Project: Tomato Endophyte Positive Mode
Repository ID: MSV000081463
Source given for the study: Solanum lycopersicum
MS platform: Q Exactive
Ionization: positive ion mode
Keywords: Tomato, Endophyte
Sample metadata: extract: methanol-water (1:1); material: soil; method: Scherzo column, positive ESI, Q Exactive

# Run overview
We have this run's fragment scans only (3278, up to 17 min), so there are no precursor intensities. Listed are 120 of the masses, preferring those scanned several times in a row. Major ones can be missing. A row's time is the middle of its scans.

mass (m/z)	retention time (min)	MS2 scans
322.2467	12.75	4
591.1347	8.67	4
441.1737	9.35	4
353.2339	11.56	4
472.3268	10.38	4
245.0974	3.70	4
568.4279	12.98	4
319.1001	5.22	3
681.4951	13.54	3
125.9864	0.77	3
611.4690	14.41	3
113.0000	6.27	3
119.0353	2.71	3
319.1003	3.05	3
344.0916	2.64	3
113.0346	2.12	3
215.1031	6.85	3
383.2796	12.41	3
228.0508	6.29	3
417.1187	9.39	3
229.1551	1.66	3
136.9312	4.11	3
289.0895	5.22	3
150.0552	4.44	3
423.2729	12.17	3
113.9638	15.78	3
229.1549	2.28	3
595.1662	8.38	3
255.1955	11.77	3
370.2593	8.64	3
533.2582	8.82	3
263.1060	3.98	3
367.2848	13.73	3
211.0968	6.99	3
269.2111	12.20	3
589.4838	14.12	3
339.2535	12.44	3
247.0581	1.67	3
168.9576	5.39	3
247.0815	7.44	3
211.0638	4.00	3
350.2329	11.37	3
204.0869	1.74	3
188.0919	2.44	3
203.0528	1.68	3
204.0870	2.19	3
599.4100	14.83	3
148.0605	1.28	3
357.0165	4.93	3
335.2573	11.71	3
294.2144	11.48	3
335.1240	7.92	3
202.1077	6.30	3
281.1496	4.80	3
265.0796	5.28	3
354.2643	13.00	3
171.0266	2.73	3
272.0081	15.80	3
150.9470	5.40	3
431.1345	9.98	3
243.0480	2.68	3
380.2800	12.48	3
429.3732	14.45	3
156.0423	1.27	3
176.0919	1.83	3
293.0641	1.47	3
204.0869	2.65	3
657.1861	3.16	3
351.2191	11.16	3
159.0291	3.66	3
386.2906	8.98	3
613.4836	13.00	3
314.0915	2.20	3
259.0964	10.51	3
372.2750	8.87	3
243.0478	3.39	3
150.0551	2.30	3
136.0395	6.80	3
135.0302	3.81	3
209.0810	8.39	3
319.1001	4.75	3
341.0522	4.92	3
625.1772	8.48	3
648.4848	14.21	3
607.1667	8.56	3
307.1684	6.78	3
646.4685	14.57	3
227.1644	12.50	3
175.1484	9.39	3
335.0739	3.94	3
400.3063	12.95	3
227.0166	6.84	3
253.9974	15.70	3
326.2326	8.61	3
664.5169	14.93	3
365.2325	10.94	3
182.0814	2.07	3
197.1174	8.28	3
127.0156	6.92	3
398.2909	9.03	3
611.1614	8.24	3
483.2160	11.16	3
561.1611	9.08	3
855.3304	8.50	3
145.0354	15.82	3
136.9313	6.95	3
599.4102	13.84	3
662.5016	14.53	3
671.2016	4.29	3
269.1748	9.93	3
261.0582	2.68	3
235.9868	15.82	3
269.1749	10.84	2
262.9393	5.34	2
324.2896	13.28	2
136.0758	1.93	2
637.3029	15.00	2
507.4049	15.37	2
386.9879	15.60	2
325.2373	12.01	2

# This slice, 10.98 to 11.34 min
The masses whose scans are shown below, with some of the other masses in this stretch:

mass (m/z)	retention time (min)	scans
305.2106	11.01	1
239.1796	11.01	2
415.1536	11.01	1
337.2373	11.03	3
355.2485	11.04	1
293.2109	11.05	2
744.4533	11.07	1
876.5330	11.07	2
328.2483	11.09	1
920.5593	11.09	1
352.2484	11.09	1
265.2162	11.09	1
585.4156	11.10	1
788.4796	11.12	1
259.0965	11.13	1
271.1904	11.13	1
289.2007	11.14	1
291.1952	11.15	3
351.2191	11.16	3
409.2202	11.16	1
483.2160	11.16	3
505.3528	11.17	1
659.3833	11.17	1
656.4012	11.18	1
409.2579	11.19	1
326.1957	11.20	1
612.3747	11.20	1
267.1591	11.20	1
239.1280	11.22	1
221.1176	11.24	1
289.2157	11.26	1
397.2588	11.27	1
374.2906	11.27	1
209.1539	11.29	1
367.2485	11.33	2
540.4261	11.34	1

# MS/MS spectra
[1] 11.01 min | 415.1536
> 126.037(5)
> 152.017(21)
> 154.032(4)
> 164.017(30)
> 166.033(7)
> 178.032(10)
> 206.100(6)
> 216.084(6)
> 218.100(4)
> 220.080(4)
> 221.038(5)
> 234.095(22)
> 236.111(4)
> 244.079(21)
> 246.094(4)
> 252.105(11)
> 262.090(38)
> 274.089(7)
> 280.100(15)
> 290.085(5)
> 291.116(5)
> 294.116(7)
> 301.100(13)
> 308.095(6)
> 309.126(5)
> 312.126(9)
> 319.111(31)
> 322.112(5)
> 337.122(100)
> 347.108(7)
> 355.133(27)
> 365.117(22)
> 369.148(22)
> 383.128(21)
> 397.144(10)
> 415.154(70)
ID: Formula candidates: C18H27N2O7S+, score 0.76. If right, neutral C18H26N2O7S, [M+H]+. If C18H27N2O7S+: fragment formulas: 397.144 C18H25N2O6S+, 383.128 C17H23N2O6S+, 369.148 C17H25N2O5S+, 365.117 C17H21N2O5S+, 355.133 C16H23N2O5S+, 347.108 C17H19N2O4S+, 337.122 C16H21N2O4S+, 322.112 C16H20NO4S+, 319.111 C16H19N2O3S+, 312.126 C15H22NO4S+, 309.126 C15H21N2O3S+, 308.095 C15H18NO4S+, 301.100 C16H17N2O2S+, 294.116 C15H20NO3S+, 291.116 C15H19N2O2S+, 290.085 C15H16NO3S+, 280.100 C14H18NO3S+, 274.089 C15H16NO2S+, 262.090 C14H16NO2S+, 252.105 C13H18NO2S+, 246.094 C14H16NOS+, 236.111 C13H18NOS+, 234.095 C13H16NOS+, 220.080 C12H14NOS+, 216.084 C13H14NS+, 206.100 C12H16NS+, 178.032 C9H8NOS+, 166.033 C8H8NOS+, 164.017 C8H6NOS+, 154.032 C7H8NOS+, 152.017 C7H6NOS+, 126.037 C6H8NS+. Precursor loses H2O to 397.144, CH4O to 383.128, CH2O2 to 369.148, C2H4O2 to 355.133.

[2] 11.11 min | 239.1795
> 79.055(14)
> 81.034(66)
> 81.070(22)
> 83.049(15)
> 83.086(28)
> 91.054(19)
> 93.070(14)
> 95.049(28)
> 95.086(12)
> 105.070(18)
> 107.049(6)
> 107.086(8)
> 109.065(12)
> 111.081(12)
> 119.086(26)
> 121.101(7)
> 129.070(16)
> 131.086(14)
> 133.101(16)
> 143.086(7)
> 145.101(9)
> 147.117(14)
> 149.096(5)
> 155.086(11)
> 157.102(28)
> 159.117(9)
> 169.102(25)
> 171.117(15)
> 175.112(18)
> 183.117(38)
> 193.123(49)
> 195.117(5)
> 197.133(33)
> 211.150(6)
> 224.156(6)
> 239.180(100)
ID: Ion formula C18H23+; adduct and structure open. A better scan would help confirm this. Confidence 0.94.
Fragment ions:
79.055: C6H7+
81.070: C6H9+
83.086: C6H11+
91.054: C7H7+
93.070: C7H9+
95.086: C7H11+
105.070: C8H9+
107.086: C8H11+
119.086: C9H11+
121.101: C9H13+
129.070: C10H9+
131.086: C10H11+
133.101: C10H13+
143.086: C11H11+
145.101: C11H13+
147.117: C11H15+
155.086: C12H11+
157.102: C12H13+
159.117: C12H15+
169.102: C13H13+
171.117: C13H15+
183.117: C14H15+
195.117: C15H15+
197.133: C15H17+
239.180: C18H23+ precursor

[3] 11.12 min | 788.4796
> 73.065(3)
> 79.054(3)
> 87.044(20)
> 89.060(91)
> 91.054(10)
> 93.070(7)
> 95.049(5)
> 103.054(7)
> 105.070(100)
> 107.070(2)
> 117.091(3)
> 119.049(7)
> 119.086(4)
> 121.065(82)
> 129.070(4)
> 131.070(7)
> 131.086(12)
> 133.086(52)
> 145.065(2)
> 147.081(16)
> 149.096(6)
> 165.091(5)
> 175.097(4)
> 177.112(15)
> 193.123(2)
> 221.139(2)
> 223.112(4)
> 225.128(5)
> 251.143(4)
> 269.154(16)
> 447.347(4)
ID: Ion C40H70NO14+, likely [M+NH4]+ of C40H66O14; structure open. Confidence 0.80.
Fragment ions:
87.044: C4H7O2+
89.060: C4H9O2+
91.054: C7H7+
93.070: C7H9+
95.049: C6H7O+
103.054: C8H7+
105.070: C8H9+
119.049: C8H7O+
121.065: C8H9O+
131.070: C6H11O3+
131.086: C10H11+
133.086: C6H13O3+
147.081: C10H11O+
149.096: C10H13O+
165.091: C10H13O2+
177.112: C8H17O4+
223.112: C16H15O+
225.128: C16H17O+
269.154: C18H21O2+
447.347: C28H47O4+

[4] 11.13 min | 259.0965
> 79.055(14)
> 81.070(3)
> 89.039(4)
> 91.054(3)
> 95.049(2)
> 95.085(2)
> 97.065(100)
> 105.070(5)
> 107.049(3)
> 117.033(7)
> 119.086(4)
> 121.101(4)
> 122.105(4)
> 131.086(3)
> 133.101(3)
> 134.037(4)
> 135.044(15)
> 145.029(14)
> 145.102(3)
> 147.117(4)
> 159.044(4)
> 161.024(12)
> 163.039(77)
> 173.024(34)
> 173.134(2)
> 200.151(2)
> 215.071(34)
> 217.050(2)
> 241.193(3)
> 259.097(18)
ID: Ion formula C15H15O4+; adduct and structure open. Confidence 0.99.
Fragment ions:
79.055: C6H7+
89.039: C7H5+
97.065: C6H9O+
105.070: C8H9+
117.033: C8H5O+
135.044: C8H7O2+
145.029: C9H5O2+
161.024: C9H5O3+
163.039: C9H7O3+
215.071: C13H11O3+
259.097: C15H15O4+ precursor

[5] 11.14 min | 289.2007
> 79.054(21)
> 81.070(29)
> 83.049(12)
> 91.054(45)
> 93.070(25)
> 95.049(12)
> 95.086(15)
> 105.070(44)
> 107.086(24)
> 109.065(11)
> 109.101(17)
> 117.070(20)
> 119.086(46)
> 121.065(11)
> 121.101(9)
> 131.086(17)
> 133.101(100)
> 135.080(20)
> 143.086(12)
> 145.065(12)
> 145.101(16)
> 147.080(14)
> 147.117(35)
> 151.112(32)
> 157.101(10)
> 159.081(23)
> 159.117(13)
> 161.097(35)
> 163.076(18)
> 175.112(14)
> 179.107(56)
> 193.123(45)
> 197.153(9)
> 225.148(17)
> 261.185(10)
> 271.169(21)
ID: Tentative composition C15H29O5+. Confidence 0.57.
Fragment ions:
79.054: C6H7+
81.070: C6H9+
83.049: C5H7O+
91.054: C7H7+
93.070: C7H9+
95.049: C6H7O+
95.086: C7H11+
105.070: C8H9+
107.086: C8H11+
109.065: C7H9O+
109.101: C8H13+
117.070: C9H9+
119.086: C9H11+
121.065: C8H9O+
121.101: C9H13+
131.086: C10H11+
133.101: C10H13+
135.080: C9H11O+
143.086: C11H11+
145.065: C10H9O+
145.101: C11H13+
147.080: C10H11O+
147.117: C11H15+
151.112: C10H15O+
157.101: C12H13+
159.117: C12H15+
175.112: C12H15O+
193.123: C12H17O2+
197.153: C12H21O2+

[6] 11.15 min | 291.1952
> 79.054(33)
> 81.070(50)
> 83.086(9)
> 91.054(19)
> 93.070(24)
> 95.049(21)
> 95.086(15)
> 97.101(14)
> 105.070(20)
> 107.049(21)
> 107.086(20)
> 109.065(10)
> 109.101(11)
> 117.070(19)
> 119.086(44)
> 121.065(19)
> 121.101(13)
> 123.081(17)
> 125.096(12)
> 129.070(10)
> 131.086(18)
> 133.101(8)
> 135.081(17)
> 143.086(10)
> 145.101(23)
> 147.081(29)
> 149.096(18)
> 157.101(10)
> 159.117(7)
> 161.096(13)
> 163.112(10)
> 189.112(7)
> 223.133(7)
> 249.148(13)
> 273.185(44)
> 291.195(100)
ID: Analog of 8-[3-oxo-2-[(E)-pent-2-enyl]cyclopenten-1-yl]octanoic acid (CCC=CCC1=C(CCCCCCCC(=O)O)CCC1=O); mass difference -2.0157, -H2. That gives C18H26O3 ([M+H]+). The scaffold is a hypothesis.
Fragment ions:
79.054: C6H7+
81.070: C6H9+
91.054: C7H7+
93.070: C7H9+
95.049: C6H7O+
95.086: C7H11+
105.070: C8H9+
107.049: C7H7O+
107.086: C8H11+
109.065: C7H9O+
109.101: C8H13+
117.070: C9H9+
119.086: C9H11+
121.065: C8H9O+
121.101: C9H13+
123.081: C8H11O+
129.070: C10H9+
131.086: C10H11+
133.101: C10H13+
135.081: C9H11O+
143.086: C11H11+
145.101: C11H13+
147.081: C10H11O+
149.096: C10H13O+
157.101: C12H13+
159.117: C12H15+
161.096: C11H13O+
163.112: C11H15O+
273.185: C18H25O2+
291.195: C18H27O3+ precursor

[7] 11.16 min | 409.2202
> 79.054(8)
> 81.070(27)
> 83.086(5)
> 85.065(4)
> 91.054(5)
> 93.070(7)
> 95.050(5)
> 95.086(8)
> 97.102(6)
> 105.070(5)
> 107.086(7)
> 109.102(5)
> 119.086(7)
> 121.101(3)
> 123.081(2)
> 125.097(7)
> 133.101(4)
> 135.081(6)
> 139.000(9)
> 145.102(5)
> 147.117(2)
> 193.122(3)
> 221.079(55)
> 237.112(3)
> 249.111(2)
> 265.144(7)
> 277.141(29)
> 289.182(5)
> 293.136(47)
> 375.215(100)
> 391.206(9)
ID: Ion C20H34NaO7+, likely [M+Na]+ of C20H34O7; structure open. Confidence 0.99.
Fragment ions:
79.054: C6H7+
81.070: C6H9+
83.086: C6H11+
85.065: C5H9O+
91.054: C7H7+
93.070: C7H9+
95.050: C6H7O+
95.086: C7H11+
97.102: C7H13+
105.070: C8H9+
107.086: C8H11+
109.102: C8H13+
119.086: C9H11+
125.097: C8H13O+
133.101: C10H13+
135.081: C9H11O+
139.000: C4H4NaO4+
145.102: C11H13+
221.079: C10H14NaO4+
265.144: C15H21O4+
277.141: C14H22NaO4+
293.136: C14H22NaO5+

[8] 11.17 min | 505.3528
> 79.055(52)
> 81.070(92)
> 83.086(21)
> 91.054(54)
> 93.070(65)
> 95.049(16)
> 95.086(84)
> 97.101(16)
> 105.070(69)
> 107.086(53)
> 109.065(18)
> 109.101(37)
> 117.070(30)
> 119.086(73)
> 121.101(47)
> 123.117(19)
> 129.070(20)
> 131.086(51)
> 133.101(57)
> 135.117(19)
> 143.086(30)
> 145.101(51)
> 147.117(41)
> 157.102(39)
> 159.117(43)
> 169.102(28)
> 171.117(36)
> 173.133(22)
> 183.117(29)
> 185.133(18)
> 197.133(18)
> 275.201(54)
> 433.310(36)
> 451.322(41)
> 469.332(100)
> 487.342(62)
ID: Ion formula C30H49O6+; adduct and structure open. Confidence 1.00.
Fragment ions:
79.055: C6H7+
81.070: C6H9+
83.086: C6H11+
91.054: C7H7+
93.070: C7H9+
95.049: C6H7O+
95.086: C7H11+
97.101: C7H13+
105.070: C8H9+
107.086: C8H11+
109.065: C7H9O+
109.101: C8H13+
117.070: C9H9+
119.086: C9H11+
121.101: C9H13+
123.117: C9H15+
129.070: C10H9+
131.086: C10H11+
133.101: C10H13+
135.117: C10H15+
143.086: C11H11+
145.101: C11H13+
147.117: C11H15+
157.102: C12H13+
159.117: C12H15+
169.102: C13H13+
171.117: C13H15+
173.133: C13H17+
183.117: C14H15+
185.133: C14H17+
197.133: C15H17+
275.201: C18H27O2+
433.310: C30H41O2+
451.322: C30H43O3+
469.332: C30H45O4+
487.342: C30H47O5+

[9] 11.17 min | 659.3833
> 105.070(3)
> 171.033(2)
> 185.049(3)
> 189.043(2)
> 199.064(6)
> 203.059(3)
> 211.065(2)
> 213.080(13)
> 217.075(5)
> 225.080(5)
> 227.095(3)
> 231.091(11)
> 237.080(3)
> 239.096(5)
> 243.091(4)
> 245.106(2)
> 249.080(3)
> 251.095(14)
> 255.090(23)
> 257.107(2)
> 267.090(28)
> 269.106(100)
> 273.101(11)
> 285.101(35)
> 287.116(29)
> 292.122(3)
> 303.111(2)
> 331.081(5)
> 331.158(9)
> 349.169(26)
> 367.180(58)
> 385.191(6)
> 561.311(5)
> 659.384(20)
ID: Formula candidates: C34H59O10S+, score 0.18.

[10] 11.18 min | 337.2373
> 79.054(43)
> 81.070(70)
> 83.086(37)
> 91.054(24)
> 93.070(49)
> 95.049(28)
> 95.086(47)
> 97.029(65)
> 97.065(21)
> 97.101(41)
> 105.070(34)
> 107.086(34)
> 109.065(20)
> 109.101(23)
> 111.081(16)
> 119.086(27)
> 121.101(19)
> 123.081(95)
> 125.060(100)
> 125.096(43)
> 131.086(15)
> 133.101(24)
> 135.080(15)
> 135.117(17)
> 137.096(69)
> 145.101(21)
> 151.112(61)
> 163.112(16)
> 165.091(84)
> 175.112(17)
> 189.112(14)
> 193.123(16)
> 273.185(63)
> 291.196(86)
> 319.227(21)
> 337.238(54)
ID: Ion formula C20H33O4+; adduct and structure open. Confidence 1.00. Class: Fatty Acyls.
Fragment ions:
79.054: C6H7+
81.070: C6H9+
83.086: C6H11+
91.054: C7H7+
93.070: C7H9+
95.049: C6H7O+
95.086: C7H11+
97.029: C5H5O2+
97.065: C6H9O+
97.101: C7H13+
105.070: C8H9+
107.086: C8H11+
109.065: C7H9O+
109.101: C8H13+
111.081: C7H11O+
119.086: C9H11+
121.101: C9H13+
123.081: C8H11O+
125.060: C7H9O2+
125.096: C8H13O+
131.086: C10H11+
133.101: C10H13+
135.080: C9H11O+
135.117: C10H15+
137.096: C9H13O+
145.101: C11H13+
151.112: C10H15O+
163.112: C11H15O+
165.091: C10H13O2+
175.112: C12H15O+
189.112: C9H17O4+
193.123: C12H17O2+
273.185: C18H25O2+
291.196: C18H27O3+
319.227: C20H31O3+
337.238: C20H33O4+ precursor

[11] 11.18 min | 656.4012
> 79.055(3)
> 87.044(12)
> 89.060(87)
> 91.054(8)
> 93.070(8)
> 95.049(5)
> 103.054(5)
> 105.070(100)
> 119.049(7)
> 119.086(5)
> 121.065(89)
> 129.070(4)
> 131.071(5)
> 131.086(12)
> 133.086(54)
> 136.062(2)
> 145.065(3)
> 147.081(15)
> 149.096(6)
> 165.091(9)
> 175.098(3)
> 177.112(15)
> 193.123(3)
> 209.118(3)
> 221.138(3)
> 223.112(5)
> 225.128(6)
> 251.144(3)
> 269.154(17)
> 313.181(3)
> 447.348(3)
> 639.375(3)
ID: Ion C34H58NO11+, likely [M+NH4]+ of C34H54O11; structure open. Confidence 0.97.
Fragment ions:
87.044: C4H7O2+
89.060: C4H9O2+
91.054: C7H7+
93.070: C7H9+
95.049: C6H7O+
103.054: C8H7+
105.070: C8H9+
119.049: C8H7O+
119.086: C9H11+
121.065: C8H9O+
131.071: C6H11O3+
131.086: C10H11+
133.086: C6H13O3+
147.081: C10H11O+
149.096: C10H13O+
165.091: C10H13O2+
177.112: C8H17O4+
223.112: C16H15O+
225.128: C16H17O+
269.154: C18H21O2+
Possible structures for C34H54O11 [M+NH4]+ (probability):
CC(c1ccccc1)c1ccc(OCCOCCOCCOCCOCCOCCOCCOCCOCCOCCO)cc1 (in silico), p=8%
CC(c1ccccc1)c1ccccc1OCCOCCOCCOCCOCCOCCOCCOCCOCCOCCO (in silico), p=3%
something else, p=89%

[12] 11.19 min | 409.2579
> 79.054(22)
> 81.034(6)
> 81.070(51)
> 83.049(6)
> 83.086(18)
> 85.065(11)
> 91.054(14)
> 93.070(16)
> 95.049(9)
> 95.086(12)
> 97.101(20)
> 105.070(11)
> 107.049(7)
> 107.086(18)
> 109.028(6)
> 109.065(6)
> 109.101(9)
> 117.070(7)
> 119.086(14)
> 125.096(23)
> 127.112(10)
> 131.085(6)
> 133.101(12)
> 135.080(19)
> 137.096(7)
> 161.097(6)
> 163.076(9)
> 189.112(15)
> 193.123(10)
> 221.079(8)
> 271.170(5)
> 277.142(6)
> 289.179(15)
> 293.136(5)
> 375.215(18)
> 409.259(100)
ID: Ion C23H37O6+, likely [M+H]+ of C23H36O6; structure open. Confidence 0.73.
Fragment ions:
79.054: C6H7+
81.034: C5H5O+
81.070: C6H9+
83.049: C5H7O+
83.086: C6H11+
85.065: C5H9O+
91.054: C7H7+
93.070: C7H9+
95.049: C6H7O+
95.086: C7H11+
97.101: C7H13+
105.070: C8H9+
107.049: C7H7O+
107.086: C8H11+
109.028: C6H5O2+
109.065: C7H9O+
109.101: C8H13+
117.070: C9H9+
119.086: C9H11+
125.096: C8H13O+
127.112: C8H15O+
131.085: C10H11+
133.101: C10H13+
135.080: C9H11O+
137.096: C9H13O+
161.097: C11H13O+
163.076: C10H11O2+
189.112: C9H17O4+
193.123: C12H17O2+
289.179: C18H25O3+
409.259: C23H37O6+ precursor

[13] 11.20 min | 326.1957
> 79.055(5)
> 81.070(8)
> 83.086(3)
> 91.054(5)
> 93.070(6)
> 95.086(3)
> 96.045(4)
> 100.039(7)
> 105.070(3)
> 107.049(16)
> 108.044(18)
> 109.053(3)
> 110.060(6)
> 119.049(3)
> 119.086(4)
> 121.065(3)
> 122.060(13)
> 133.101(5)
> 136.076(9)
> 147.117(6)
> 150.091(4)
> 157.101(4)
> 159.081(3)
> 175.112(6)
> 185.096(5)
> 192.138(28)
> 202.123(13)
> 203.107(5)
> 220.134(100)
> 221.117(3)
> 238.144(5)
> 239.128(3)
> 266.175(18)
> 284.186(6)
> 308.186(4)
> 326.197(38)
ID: Tentative composition C17H28NO5+. Confidence 0.87.
Fragment ions:
79.055: C6H7+
81.070: C6H9+
91.054: C7H7+
93.070: C7H9+
100.039: C4H6NO2+
107.049: C7H7O+
108.044: C6H6NO+
110.060: C6H8NO+
122.060: C7H8NO+
133.101: C10H13+
136.076: C8H10NO+
147.117: C11H15+
157.101: C12H13+
175.112: C12H15O+
192.138: C12H18NO+
220.134: C13H18NO2+
238.144: C13H20NO3+
266.175: C15H24NO3+
284.186: C15H26NO4+
326.197: C17H28NO5+ precursor

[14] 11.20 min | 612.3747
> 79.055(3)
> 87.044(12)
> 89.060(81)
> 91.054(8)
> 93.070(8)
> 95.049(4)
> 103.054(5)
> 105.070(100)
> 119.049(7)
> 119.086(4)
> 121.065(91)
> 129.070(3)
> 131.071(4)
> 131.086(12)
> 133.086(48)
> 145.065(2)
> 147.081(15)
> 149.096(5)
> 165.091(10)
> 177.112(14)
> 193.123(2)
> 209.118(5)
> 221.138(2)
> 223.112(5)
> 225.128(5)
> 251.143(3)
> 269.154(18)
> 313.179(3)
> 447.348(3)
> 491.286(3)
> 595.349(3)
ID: Ion C32H54NO10+, likely [M+NH4]+ of C32H50O10; structure open. Confidence 0.90.
Fragment ions:
87.044: C4H7O2+
89.060: C4H9O2+
91.054: C7H7+
93.070: C7H9+
103.054: C8H7+
105.070: C8H9+
119.049: C8H7O+
119.086: C9H11+
121.065: C8H9O+
131.086: C10H11+
133.086: C6H13O3+
147.081: C10H11O+
149.096: C10H13O+
165.091: C10H13O2+
177.112: C8H17O4+
209.118: C12H17O3+
223.112: C16H15O+
225.128: C16H17O+
269.154: C18H21O2+
Possible structures for C32H50O10 [M+NH4]+ (probability):
CC(c1ccccc1)c1ccc(OCCOCCOCCOCCOCCOCCOCCOCCOCCO)cc1 (in silico), p=9%
OCCOCCOCCOCCOCCOCCOCCOCCOCCOc1ccccc1CCc1ccccc1 (in silico), p=3%
something else, p=88%

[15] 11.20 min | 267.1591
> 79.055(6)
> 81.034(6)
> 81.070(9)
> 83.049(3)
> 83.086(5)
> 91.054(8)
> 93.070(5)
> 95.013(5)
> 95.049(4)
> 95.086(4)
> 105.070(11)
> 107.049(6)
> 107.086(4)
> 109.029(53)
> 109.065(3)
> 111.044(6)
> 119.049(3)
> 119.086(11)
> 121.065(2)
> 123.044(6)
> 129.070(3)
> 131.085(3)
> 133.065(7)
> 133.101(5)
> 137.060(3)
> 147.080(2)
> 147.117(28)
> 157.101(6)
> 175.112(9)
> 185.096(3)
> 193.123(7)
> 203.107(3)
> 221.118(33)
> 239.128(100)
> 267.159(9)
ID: Ion C15H23O4+, likely [M+H]+ of C15H22O4; structure open. Confidence 0.99. Class: Fatty Acyls.
Fragment ions:
79.055: C6H7+
81.034: C5H5O+
81.070: C6H9+
83.086: C6H11+
91.054: C7H7+
93.070: C7H9+
95.013: C5H3O2+
95.086: C7H11+
105.070: C8H9+
107.049: C7H7O+
109.029: C6H5O2+
111.044: C6H7O2+
119.086: C9H11+
123.044: C7H7O2+
133.065: C9H9O+
133.101: C10H13+
147.117: C11H15+
157.101: C12H13+
175.112: C12H15O+
193.123: C12H17O2+
221.118: C13H17O3+
239.128: C13H19O4+
267.159: C15H23O4+ precursor
Possible structures for C15H22O4 [M+H]+ (probability):
CCOC(=O)CCCCCCCc1ccc(C=O)o1 (in silico), p=15%
something else, p=85%

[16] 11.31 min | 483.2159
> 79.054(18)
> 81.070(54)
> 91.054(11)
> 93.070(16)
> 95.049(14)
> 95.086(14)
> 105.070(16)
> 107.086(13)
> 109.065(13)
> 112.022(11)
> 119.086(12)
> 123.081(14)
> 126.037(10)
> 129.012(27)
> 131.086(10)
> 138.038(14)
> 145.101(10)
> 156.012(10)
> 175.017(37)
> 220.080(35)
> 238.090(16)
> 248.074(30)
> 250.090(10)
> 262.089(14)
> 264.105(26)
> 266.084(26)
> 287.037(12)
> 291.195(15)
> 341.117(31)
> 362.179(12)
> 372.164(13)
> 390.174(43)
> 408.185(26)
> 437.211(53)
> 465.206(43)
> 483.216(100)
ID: Ion C23H35N2O7S+, likely [M+H]+ of C23H34N2O7S; structure open. Confidence 0.78.
Fragment ions:
79.054: C6H7+
81.070: C6H9+
91.054: C7H7+
93.070: C7H9+
95.049: C6H7O+
95.086: C7H11+
105.070: C8H9+
107.086: C8H11+
109.065: C7H9O+
112.022: C5H6NS+
119.086: C9H11+
123.081: C8H11O+
126.037: C6H8NS+
129.012: C4H5N2OS+
131.086: C10H11+
138.038: C7H8NS+
145.101: C11H13+
156.012: C6H6NO2S+
220.080: C12H14NOS+
238.090: C12H16NO2S+
248.074: C13H14NO2S+
250.090: C13H16NO2S+
262.089: C14H16NO2S+
264.105: C14H18NO2S+
266.084: C13H16NO3S+
291.195: C18H27O3+
341.117: C15H21N2O5S+
362.179: C20H28NO3S+
372.164: C21H26NO3S+
390.174: C21H28NO4S+
408.185: C21H30NO5S+
437.211: C22H33N2O5S+
465.206: C23H33N2O6S+
483.216: C23H35N2O7S+ precursor

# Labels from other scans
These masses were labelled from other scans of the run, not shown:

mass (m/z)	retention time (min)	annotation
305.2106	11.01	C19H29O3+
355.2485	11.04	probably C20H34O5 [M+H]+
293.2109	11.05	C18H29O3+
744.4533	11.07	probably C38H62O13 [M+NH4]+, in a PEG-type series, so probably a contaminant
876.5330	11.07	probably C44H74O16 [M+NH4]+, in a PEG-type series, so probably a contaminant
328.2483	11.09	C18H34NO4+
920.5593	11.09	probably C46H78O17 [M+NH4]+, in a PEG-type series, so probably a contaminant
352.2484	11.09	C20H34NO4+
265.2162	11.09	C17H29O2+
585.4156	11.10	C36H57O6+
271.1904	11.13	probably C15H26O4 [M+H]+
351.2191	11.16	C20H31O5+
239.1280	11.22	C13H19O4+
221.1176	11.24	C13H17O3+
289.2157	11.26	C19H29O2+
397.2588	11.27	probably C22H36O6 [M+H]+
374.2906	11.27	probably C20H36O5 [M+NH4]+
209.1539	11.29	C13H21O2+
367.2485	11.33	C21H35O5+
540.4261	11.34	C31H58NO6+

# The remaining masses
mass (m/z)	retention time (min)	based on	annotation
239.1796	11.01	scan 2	probably C18H23+
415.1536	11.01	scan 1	unknown
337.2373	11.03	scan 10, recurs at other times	C20H33O4+ (perhaps background, or a peak's tail)
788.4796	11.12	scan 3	probably C40H66O14 [M+NH4]+, in a PEG-type series, so probably a contaminant
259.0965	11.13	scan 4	C15H15O4+
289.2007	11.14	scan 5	tentatively C15H29O5+
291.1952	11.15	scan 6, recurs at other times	probably C18H26O3 [M+H]+ (perhaps background, or a peak's tail)
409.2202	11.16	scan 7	probably C20H34O7 [M+Na]+
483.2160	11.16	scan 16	probably C23H34N2O7S [M+H]+
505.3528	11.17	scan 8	C30H49O6+
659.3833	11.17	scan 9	unknown
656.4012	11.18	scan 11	probably C34H54O11 [M+NH4]+, in a PEG-type series, so probably a contaminant
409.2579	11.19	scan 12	probably C23H36O6 [M+H]+
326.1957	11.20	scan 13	tentatively C17H28NO5+
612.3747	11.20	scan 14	probably C32H50O10 [M+NH4]+, in a PEG-type series, so probably a contaminant
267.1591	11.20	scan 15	probably C15H22O4 [M+H]+